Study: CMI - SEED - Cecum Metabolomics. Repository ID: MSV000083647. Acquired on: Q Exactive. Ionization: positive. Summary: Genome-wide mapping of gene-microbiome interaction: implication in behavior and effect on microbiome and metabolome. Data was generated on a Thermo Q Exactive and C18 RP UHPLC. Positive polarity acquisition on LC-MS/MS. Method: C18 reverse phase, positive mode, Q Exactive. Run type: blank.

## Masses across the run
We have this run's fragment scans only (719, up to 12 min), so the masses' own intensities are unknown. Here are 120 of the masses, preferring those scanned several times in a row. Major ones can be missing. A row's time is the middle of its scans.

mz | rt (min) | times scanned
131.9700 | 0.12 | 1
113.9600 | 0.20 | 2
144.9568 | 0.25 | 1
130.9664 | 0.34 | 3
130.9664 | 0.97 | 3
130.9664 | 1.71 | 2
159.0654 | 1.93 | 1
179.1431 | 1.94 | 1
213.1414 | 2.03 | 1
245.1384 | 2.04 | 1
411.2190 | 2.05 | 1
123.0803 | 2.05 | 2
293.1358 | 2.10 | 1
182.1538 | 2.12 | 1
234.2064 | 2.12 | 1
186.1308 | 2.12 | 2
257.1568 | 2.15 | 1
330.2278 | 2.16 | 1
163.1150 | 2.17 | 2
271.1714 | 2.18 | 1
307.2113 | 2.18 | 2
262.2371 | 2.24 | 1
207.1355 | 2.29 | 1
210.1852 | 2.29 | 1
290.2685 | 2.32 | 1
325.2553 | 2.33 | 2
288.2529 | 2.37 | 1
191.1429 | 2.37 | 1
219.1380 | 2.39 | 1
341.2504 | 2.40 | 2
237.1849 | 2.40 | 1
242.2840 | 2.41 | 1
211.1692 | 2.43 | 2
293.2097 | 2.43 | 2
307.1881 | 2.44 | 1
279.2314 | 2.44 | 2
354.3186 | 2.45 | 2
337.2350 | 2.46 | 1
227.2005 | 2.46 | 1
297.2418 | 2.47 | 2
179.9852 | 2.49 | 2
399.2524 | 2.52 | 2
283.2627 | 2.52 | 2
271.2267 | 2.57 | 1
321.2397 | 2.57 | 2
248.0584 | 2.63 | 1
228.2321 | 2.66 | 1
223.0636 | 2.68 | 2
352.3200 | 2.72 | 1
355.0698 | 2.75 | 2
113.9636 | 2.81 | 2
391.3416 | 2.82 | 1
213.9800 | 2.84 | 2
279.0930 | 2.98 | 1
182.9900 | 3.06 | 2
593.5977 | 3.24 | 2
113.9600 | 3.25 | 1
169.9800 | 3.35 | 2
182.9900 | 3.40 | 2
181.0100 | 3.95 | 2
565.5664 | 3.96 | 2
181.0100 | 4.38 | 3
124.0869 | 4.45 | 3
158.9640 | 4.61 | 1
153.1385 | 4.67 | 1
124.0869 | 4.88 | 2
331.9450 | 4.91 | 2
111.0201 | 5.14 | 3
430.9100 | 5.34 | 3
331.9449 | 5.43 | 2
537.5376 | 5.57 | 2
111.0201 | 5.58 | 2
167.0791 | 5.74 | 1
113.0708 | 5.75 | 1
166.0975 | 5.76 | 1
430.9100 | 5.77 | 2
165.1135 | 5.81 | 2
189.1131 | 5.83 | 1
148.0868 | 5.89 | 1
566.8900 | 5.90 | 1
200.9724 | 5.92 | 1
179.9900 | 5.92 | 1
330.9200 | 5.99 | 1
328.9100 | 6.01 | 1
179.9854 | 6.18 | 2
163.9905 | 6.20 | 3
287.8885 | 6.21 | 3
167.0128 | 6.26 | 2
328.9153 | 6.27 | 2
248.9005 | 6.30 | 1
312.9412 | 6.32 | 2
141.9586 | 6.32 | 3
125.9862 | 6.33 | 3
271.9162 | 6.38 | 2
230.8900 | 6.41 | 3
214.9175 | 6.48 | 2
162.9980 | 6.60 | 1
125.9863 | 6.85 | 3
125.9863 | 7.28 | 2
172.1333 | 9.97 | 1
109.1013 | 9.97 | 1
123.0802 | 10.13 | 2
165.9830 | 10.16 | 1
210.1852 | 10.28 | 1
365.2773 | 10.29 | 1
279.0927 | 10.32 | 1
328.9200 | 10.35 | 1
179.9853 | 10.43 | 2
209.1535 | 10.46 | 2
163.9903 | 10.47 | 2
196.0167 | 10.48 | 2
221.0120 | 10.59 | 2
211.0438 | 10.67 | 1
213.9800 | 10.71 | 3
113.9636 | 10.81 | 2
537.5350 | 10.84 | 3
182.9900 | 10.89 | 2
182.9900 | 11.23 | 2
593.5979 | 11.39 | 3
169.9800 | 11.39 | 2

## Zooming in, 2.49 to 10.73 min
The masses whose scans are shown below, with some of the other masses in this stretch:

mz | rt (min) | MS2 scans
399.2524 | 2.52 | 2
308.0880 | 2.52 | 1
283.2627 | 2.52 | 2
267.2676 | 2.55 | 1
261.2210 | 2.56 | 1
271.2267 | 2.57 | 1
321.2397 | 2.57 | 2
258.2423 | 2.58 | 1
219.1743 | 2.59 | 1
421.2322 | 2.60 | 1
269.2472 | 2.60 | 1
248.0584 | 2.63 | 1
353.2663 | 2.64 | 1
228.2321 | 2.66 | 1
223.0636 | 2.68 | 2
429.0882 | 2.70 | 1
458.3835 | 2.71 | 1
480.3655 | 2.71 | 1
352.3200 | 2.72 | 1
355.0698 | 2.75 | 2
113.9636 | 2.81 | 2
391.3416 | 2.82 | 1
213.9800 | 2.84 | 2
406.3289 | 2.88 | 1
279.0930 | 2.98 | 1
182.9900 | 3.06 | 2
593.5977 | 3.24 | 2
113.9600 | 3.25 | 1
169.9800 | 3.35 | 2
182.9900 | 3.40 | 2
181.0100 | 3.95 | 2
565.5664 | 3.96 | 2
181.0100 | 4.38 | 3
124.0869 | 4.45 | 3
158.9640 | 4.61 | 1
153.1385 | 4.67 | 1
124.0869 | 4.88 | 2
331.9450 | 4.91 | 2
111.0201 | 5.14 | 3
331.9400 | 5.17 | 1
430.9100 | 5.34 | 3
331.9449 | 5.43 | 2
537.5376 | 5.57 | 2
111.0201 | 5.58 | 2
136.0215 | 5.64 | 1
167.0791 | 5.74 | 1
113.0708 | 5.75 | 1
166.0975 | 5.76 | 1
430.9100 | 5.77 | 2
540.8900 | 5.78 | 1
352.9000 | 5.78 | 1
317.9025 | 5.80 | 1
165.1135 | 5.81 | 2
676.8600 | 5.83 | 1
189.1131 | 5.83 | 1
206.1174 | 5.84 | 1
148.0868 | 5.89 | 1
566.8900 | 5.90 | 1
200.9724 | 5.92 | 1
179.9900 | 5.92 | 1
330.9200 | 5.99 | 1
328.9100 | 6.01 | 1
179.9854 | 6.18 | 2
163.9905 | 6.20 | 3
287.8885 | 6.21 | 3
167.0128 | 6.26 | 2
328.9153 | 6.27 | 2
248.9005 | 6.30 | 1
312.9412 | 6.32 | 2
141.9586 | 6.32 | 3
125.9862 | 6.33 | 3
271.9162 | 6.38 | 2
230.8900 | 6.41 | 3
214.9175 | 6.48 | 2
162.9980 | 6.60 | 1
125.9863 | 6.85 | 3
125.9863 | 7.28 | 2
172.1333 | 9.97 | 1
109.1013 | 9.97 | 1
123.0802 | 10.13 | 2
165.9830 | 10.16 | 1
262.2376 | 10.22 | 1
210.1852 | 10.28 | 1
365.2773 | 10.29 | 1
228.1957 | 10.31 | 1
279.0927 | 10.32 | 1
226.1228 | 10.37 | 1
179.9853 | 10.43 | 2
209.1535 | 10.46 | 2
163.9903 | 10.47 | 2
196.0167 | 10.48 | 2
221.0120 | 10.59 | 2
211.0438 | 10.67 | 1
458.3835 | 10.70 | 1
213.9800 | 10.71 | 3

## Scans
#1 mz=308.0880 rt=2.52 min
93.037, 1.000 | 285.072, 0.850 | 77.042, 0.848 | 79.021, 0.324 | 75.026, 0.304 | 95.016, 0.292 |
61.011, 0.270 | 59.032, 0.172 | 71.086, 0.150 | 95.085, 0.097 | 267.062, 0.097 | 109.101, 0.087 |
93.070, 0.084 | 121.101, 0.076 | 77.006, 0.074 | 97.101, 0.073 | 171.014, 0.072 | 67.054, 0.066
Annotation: No annotation.

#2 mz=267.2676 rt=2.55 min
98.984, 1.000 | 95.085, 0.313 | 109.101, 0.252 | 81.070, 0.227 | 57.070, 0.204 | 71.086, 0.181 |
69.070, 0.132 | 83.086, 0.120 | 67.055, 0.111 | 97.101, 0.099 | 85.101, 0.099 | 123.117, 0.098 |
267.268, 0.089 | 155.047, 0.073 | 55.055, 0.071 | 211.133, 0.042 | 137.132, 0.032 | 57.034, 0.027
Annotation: C18H35O+; most likely C18H34O as [M+H]+. No structure assigned. Class: Fatty Acyls.
Peak formulas, by exact mass: 267.268 C18H35O+ (precursor); 123.117 C9H15+; 109.101 C8H13+; 97.101 C7H13+; 95.085 C7H11+; 85.101 C6H13+; 83.086 C6H11+; 81.070 C6H9+; 71.086 C5H11+; 69.070 C5H9+; 67.055 C5H7+; 57.070 C4H9+; 55.055 C4H7+

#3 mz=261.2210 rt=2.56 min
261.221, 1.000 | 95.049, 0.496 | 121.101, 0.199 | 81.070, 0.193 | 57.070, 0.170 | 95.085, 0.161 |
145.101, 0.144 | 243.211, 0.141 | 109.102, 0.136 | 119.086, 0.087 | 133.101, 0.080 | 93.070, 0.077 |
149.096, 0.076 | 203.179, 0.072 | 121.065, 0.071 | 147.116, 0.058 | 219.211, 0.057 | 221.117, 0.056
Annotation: Composition C18H29O+; not identified further.
Peak formulas, by exact mass: 261.221 C18H29O+ (precursor); 243.211 C18H27+ (loss of H2O); 219.211 C16H27+ (loss of C2H2O); 203.179 C15H23+ (loss of C3H6O); 149.096 C10H13O+; 147.116 C11H15+; 145.101 C11H13+; 133.101 C10H13+; 121.101 C9H13+; 121.065 C8H9O+; 119.086 C9H11+; 109.102 C8H13+; 95.085 C7H11+; 95.049 C6H7O+; 93.070 C7H9+; 81.070 C6H9+; 57.070 C4H9+

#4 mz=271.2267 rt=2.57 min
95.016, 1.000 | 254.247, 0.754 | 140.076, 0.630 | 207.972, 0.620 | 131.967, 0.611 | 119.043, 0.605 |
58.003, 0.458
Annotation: Tentative composition C16H31O3+. Another ion of the same compound would help confirm this.

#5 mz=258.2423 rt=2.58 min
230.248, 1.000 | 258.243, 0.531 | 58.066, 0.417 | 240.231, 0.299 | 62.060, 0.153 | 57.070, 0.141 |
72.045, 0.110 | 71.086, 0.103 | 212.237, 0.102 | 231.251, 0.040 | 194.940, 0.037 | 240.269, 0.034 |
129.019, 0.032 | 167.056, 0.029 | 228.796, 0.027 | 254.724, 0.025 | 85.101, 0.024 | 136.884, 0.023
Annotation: C15H32NO2+; most likely C15H31NO2 as [M+H]+. No structure assigned. Class: Carboxylic acids and derivatives.
Candidates for C15H31NO2 [M+H]+, with the chance of each: CCCCCCCCCCCCN(C=O)CCO (in silico) 0.20; none of these 0.80
Peak formulas, by exact mass: 258.243 C15H32NO2+ (precursor); 240.231 C15H30NO+ (loss of H2O); 230.248 C14H32NO+ (loss of CO); 212.237 C14H30N+ (loss of CH2O2); 72.045 C3H6NO+; 71.086 C5H11+; 62.060 C2H8NO+; 58.066 C3H8N+; 57.070 C4H9+

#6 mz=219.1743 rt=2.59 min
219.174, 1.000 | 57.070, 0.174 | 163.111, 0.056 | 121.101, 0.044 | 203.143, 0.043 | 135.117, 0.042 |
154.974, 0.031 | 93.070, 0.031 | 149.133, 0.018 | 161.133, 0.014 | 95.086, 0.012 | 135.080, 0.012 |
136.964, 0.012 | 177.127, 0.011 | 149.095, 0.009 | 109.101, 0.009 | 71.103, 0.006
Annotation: Composition C15H23O+; not identified further.
Peak formulas, by exact mass: 219.174 C15H23O+ (precursor); 203.143 C14H19O+ (loss of CH4); 177.127 C12H17O+ (loss of C3H6); 163.111 C11H15O+ (loss of C4H8); 161.133 C12H17+ (loss of C3H6O); 149.133 C11H17+ (loss of C4H6O); 135.117 C10H15+ (loss of C5H8O); 135.080 C9H11O+ (loss of C6H12); 121.101 C9H13+ (loss of C6H10O); 109.101 C8H13+; 95.086 C7H11+; 93.070 C7H9+; 57.070 C4H9+

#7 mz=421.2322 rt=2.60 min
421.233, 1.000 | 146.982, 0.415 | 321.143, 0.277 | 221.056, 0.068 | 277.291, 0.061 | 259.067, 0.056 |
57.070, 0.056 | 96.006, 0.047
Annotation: C18H39NaO7P+; most likely C18H39O7P as [M+Na]+. No structure assigned. Class: Organic phosphoric acids and derivatives.
Peak formulas, by exact mass: 421.233 C18H39NaO7P+ (precursor); 321.143 C12H27NaO6P+; 221.056 C6H15NaO5P+; 146.982 C2H5NaO4P+; 57.070 C4H9+

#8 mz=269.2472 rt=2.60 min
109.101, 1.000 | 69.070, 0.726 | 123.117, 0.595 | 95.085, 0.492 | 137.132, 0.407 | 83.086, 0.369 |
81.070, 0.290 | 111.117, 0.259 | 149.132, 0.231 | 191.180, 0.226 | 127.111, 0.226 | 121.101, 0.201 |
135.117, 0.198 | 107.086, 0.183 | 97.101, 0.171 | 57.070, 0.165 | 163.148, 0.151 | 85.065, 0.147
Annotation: C17H33O2+; most likely C17H32O2 as [M+H]+. No structure assigned.
Candidates for C17H32O2 [M+H]+, with the chance of each: CC(O)CC1C(C)(O)CCC2C(C)(C)CCCC21C 0.16; none of these 0.84
Peak formulas, by exact mass: 191.180 C14H23+; 137.132 C10H17+; 135.117 C10H15+; 127.111 C8H15O+; 123.117 C9H15+; 121.101 C9H13+; 111.117 C8H15+; 109.101 C8H13+; 107.086 C8H11+; 97.101 C7H13+; 95.085 C7H11+; 85.065 C5H9O+; 83.086 C6H11+; 81.070 C6H9+; 69.070 C5H9+; 57.070 C4H9+

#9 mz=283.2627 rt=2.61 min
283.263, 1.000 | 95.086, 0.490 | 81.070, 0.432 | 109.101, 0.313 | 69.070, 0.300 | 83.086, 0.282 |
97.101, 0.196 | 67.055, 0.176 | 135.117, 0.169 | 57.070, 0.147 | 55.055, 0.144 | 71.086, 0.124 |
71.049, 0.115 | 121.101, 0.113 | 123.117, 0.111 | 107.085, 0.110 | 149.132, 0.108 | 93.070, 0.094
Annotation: C18H35O2+; most likely C18H34O2 as [M+H]+. No structure assigned.
Peak formulas, by exact mass: 283.263 C18H35O2+ (precursor); 149.132 C11H17+; 135.117 C10H15+; 123.117 C9H15+; 121.101 C9H13+; 109.101 C8H13+; 107.085 C8H11+; 97.101 C7H13+; 95.086 C7H11+; 93.070 C7H9+; 83.086 C6H11+; 81.070 C6H9+; 71.086 C5H11+; 71.049 C4H7O+; 69.070 C5H9+; 67.055 C5H7+; 57.070 C4H9+; 55.055 C4H7+

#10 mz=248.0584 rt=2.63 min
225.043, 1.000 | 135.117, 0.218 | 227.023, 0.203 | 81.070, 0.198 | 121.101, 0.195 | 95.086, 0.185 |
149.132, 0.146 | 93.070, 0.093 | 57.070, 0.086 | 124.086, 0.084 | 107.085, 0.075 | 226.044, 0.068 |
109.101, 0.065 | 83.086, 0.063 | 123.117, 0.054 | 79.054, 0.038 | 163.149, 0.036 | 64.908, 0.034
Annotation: Not annotated.

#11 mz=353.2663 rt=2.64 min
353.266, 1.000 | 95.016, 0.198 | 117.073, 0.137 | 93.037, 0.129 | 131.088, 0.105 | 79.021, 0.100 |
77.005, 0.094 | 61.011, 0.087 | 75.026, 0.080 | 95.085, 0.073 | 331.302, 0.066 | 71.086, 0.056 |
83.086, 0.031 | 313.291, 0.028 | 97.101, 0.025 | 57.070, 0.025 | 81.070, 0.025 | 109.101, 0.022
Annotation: No confident match or formula.

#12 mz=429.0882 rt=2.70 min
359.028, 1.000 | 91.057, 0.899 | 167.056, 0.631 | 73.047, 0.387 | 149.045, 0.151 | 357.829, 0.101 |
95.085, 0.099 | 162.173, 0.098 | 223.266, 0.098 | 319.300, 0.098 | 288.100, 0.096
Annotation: Likely siloxane background ion.

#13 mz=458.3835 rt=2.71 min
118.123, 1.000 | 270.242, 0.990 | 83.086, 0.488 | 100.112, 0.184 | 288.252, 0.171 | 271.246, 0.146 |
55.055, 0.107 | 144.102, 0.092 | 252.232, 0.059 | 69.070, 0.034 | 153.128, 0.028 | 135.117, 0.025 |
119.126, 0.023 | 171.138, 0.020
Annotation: Composition C26H52NO5+; not identified further. Class: Fatty Acyls.
Peak formulas, by exact mass: 288.252 C16H34NO3+; 270.242 C16H32NO2+; 252.232 C16H30NO+; 144.102 C7H14NO2+; 118.123 C6H16NO+; 100.112 C6H14N+; 83.086 C6H11+; 55.055 C4H7+

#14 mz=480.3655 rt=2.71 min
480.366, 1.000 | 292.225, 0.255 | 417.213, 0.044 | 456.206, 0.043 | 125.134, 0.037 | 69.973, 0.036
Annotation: Tentative composition C26H51NNaO5+.
Peak formulas, by exact mass: 480.366 C26H51NNaO5+ (precursor); 292.225 C16H31NNaO2+

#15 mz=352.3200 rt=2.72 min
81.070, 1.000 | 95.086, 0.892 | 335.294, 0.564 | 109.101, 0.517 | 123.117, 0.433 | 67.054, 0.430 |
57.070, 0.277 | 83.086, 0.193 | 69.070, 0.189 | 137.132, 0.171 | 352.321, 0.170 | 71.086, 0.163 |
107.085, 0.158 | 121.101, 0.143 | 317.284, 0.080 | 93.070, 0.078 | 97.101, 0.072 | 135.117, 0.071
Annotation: C22H42NO2+; most likely C22H38O2 as [M+NH4]+. No structure assigned. Class: Fatty Acyls.
Peak formulas, by exact mass: 352.321 C22H42NO2+ (precursor); 335.294 C22H39O2+ (loss of NH3); 317.284 C22H37O+ (loss of H2O + NH3); 137.132 C10H17+; 135.117 C10H15+; 123.117 C9H15+; 121.101 C9H13+; 109.101 C8H13+; 107.085 C8H11+; 97.101 C7H13+; 95.086 C7H11+; 93.070 C7H9+; 83.086 C6H11+; 81.070 C6H9+; 71.086 C5H11+; 69.070 C5H9+; 67.054 C5H7+; 57.070 C4H9+

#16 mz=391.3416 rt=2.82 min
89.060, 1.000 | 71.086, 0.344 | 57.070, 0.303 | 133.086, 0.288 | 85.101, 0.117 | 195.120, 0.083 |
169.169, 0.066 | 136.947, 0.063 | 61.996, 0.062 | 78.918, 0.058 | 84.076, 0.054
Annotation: [M+H]+ of C22H46O5; a weak lead is 2-[2-[2-(2-tetradecoxyethoxy)ethoxy]ethoxy]ethanol, CCCCCCCCCCCCCCOCCOCCOCCOCCO or something close to it. Class: Organooxygen compounds.
Peak formulas, by exact mass: 85.101 C6H13+; 71.086 C5H11+; 57.070 C4H9+

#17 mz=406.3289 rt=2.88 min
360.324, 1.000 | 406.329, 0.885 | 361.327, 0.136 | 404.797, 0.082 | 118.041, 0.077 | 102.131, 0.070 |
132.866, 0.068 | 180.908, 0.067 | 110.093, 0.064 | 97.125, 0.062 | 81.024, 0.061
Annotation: Tentative composition C23H45NNaO3+.
Peak formulas, by exact mass: 406.329 C23H45NNaO3+ (precursor); 360.324 C22H43NNaO+ (loss of CH2O2)

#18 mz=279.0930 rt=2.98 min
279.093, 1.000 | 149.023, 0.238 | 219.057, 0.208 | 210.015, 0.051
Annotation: Tentative composition C8H15N4O7+.

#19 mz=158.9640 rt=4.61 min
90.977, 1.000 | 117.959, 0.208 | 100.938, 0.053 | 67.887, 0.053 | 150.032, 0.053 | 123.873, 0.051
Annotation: Likely salt cluster ion.

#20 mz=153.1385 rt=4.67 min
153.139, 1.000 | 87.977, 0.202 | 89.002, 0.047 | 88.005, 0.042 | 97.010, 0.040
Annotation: Tentative composition C9H17N2+. Another ion of the same compound would help confirm this.

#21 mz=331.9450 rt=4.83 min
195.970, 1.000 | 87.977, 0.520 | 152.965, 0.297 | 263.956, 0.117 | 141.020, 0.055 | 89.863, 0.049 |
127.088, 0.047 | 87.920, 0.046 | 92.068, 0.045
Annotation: Likely inorganic or metal-containing ion.

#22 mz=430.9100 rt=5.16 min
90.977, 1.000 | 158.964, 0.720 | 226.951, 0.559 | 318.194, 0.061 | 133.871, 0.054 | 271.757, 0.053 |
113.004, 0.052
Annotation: Likely salt cluster ion.

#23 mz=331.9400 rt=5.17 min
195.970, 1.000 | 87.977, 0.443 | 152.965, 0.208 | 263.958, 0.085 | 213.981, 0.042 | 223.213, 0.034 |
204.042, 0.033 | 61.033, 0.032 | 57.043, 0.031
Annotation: Likely inorganic or metal-containing ion.

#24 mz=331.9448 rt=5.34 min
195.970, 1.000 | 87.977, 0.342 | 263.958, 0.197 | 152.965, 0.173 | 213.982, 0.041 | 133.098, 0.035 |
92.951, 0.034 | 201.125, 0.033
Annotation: Likely inorganic or metal-containing ion.

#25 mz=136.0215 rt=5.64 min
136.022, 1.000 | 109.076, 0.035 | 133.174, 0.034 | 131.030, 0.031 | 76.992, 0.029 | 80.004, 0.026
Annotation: Tentative composition C7H6NS+.

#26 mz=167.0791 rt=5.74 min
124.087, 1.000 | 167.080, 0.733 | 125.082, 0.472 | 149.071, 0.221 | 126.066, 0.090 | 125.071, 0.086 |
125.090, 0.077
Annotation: Unknown.

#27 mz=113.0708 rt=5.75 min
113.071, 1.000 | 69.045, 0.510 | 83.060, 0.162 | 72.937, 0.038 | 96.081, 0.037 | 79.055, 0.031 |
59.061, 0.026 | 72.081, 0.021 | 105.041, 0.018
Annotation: [M+H]+ of C5H8N2O; best candidate, uncertain: OCCn1ccnc1. Class: Azoles.
Candidates for C5H8N2O [M+H]+, with the chance of each: OCCn1ccnc1 0.58; none of these 0.42
Peak formulas, by exact mass: 113.071 C5H9N2O+ (precursor); 83.060 C4H7N2+ (loss of CH2O); 69.045 C3H5N2+ (loss of C2H4O); 59.061 C2H7N2+ (loss of C3H2O)

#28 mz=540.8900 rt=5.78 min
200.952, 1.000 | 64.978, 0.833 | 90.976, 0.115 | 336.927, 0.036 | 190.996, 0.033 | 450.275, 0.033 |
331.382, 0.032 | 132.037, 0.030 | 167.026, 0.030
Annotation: Likely inorganic or metal-containing ion.

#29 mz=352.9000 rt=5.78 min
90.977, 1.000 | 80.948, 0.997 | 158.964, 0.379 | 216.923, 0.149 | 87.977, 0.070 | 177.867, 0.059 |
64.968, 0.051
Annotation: Likely inorganic or metal-containing ion.

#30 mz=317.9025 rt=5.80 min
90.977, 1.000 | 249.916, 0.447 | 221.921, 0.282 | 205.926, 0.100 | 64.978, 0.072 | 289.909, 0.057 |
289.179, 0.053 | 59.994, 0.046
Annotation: Likely inorganic or metal-containing ion.

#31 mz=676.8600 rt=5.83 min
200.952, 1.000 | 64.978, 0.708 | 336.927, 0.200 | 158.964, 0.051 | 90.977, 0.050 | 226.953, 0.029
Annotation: Likely inorganic or metal-containing ion.

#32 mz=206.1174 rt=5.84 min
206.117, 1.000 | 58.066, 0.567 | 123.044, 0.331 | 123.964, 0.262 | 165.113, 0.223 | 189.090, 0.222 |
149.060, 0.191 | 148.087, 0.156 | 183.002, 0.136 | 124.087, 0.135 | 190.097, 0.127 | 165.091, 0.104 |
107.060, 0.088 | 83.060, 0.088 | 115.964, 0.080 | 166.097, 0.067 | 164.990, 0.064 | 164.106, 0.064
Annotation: Tentative composition C12H16NO2+. The call may need more than this one scan.

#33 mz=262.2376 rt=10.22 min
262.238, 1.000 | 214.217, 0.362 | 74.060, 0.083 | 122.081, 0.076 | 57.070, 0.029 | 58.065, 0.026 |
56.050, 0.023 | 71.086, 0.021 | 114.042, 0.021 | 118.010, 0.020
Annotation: Composition C14H32NO3+; not identified further.
Peak formulas, by exact mass: 262.238 C14H32NO3+ (precursor); 214.217 C13H28NO+ (loss of CH4O2); 122.081 C4H12NO3+; 74.060 C3H8NO+; 71.086 C5H11+; 58.065 C3H8N+; 57.070 C4H9+; 56.050 C3H6N+

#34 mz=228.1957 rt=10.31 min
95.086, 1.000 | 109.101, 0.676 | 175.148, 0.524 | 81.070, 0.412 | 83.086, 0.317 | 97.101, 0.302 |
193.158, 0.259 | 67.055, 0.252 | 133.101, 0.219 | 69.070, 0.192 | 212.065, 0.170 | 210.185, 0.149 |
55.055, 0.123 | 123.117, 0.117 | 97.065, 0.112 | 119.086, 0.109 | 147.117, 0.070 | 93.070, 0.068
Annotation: Composition C13H26NO2+; not identified further. Class: Fatty Acyls.
Peak formulas, by exact mass: 210.185 C13H24NO+ (loss of H2O); 193.158 C13H21O+ (loss of H2O + NH3); 175.148 C13H19+ (loss of 2 H2O + NH3); 147.117 C11H15+; 133.101 C10H13+; 123.117 C9H15+; 119.086 C9H11+; 109.101 C8H13+; 97.101 C7H13+; 97.065 C6H9O+; 95.086 C7H11+; 93.070 C7H9+; 83.086 C6H11+; 81.070 C6H9+; 69.070 C5H9+; 67.055 C5H7+; 55.055 C4H7+

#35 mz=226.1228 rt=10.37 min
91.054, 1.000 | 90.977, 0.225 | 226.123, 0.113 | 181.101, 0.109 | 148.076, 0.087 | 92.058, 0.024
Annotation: Composition C15H16NO+; not identified further.
Peak formulas, by exact mass: 226.123 C15H16NO+ (precursor); 181.101 C14H13+ (loss of CH3NO); 148.076 C9H10NO+ (loss of C6H6); 91.054 C7H7+

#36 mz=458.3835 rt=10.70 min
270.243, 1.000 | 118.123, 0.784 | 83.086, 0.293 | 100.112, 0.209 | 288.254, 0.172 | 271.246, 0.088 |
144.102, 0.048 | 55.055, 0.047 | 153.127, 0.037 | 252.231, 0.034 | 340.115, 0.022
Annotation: Composition C26H52NO5+; not identified further. Class: Fatty Acyls.
Peak formulas, by exact mass: 288.254 C16H34NO3+; 270.243 C16H32NO2+; 144.102 C7H14NO2+; 118.123 C6H16NO+; 100.112 C6H14N+; 83.086 C6H11+; 55.055 C4H7+

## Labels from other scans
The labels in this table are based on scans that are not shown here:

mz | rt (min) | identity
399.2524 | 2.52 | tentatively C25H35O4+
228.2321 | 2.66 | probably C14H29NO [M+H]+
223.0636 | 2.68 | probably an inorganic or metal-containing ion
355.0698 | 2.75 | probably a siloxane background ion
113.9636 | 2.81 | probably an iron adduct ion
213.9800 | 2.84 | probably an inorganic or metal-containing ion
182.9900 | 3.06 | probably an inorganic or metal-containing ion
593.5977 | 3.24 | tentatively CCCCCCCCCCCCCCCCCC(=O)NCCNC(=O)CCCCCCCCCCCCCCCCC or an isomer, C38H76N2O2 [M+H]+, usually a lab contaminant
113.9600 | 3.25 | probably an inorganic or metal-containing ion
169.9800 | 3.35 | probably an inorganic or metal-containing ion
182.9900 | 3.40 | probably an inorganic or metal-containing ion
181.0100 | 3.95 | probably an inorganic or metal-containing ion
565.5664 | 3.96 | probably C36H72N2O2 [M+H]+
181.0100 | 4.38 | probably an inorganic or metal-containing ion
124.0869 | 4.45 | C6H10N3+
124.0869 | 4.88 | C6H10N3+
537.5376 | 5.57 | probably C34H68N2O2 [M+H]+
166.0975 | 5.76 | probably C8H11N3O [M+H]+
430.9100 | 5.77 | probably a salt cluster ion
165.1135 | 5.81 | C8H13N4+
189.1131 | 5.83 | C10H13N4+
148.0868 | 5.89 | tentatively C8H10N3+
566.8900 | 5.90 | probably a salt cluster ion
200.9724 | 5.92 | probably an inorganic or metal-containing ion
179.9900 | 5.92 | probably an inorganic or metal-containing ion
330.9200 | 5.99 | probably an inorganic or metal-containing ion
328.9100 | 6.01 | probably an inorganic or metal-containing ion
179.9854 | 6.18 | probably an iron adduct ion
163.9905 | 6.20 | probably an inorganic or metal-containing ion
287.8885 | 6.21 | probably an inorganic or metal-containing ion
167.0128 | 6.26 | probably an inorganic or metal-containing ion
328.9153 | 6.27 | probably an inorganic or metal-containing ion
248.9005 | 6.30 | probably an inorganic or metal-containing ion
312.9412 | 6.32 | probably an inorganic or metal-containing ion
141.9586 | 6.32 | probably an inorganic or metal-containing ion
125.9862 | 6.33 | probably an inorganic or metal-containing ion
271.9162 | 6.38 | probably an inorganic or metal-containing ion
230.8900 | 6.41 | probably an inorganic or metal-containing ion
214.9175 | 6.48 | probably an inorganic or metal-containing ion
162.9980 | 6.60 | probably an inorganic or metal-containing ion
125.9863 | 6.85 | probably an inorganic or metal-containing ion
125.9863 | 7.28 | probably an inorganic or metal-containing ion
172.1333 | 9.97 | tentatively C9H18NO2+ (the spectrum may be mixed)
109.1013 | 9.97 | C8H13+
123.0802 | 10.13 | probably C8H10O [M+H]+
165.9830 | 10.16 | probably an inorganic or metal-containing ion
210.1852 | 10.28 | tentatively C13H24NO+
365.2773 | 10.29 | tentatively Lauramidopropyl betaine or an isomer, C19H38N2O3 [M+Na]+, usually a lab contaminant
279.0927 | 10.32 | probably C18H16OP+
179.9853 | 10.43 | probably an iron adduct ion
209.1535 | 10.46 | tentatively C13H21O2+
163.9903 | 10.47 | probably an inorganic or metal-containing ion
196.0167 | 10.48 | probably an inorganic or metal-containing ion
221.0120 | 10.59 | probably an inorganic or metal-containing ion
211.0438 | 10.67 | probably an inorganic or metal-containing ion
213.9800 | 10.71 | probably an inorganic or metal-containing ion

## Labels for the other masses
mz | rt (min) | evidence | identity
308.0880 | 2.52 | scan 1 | not assigned
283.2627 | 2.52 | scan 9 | probably C18H34O2 [M+H]+
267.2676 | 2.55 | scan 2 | probably C18H34O [M+H]+
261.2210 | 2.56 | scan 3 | C18H29O+
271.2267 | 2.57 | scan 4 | tentatively C16H31O3+
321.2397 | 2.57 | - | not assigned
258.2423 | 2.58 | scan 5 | probably C15H31NO2 [M+H]+
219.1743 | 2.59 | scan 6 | C15H23O+
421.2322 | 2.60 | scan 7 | probably C18H39O7P [M+Na]+
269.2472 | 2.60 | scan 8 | probably C17H32O2 [M+H]+
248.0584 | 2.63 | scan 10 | not assigned
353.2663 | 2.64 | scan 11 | not assigned
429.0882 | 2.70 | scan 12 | probably a siloxane background ion
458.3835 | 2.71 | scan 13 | C26H52NO5+
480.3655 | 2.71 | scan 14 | tentatively C26H51NNaO5+
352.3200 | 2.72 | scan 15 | probably C22H38O2 [M+NH4]+
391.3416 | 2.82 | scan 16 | tentatively 2-[2-[2-(2-tetradecoxyethoxy)ethoxy]ethoxy]ethanol or an isomer, C22H46O5 [M+H]+, usually a lab contaminant
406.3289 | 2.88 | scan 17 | tentatively C23H45NNaO3+
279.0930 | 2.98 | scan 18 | tentatively C8H15N4O7+
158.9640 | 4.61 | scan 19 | probably a salt cluster ion
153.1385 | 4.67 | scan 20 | tentatively C9H17N2+
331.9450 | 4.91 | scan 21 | probably an inorganic or metal-containing ion
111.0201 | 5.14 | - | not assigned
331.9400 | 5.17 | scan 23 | probably an inorganic or metal-containing ion
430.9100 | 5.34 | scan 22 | probably a salt cluster ion
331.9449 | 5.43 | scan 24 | probably an inorganic or metal-containing ion
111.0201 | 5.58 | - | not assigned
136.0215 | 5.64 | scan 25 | tentatively C7H6NS+
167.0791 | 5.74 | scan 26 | not assigned
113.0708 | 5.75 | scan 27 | tentatively OCCn1ccnc1, C5H8N2O [M+H]+
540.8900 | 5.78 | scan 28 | probably an inorganic or metal-containing ion
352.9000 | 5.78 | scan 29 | probably an inorganic or metal-containing ion
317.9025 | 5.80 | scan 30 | probably an inorganic or metal-containing ion
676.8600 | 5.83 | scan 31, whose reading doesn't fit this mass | not assigned
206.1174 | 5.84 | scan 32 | tentatively C12H16NO2+
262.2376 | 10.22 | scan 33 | C14H32NO3+
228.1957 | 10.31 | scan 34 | C13H26NO2+
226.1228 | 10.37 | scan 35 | C15H16NO+
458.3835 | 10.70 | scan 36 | C26H52NO5+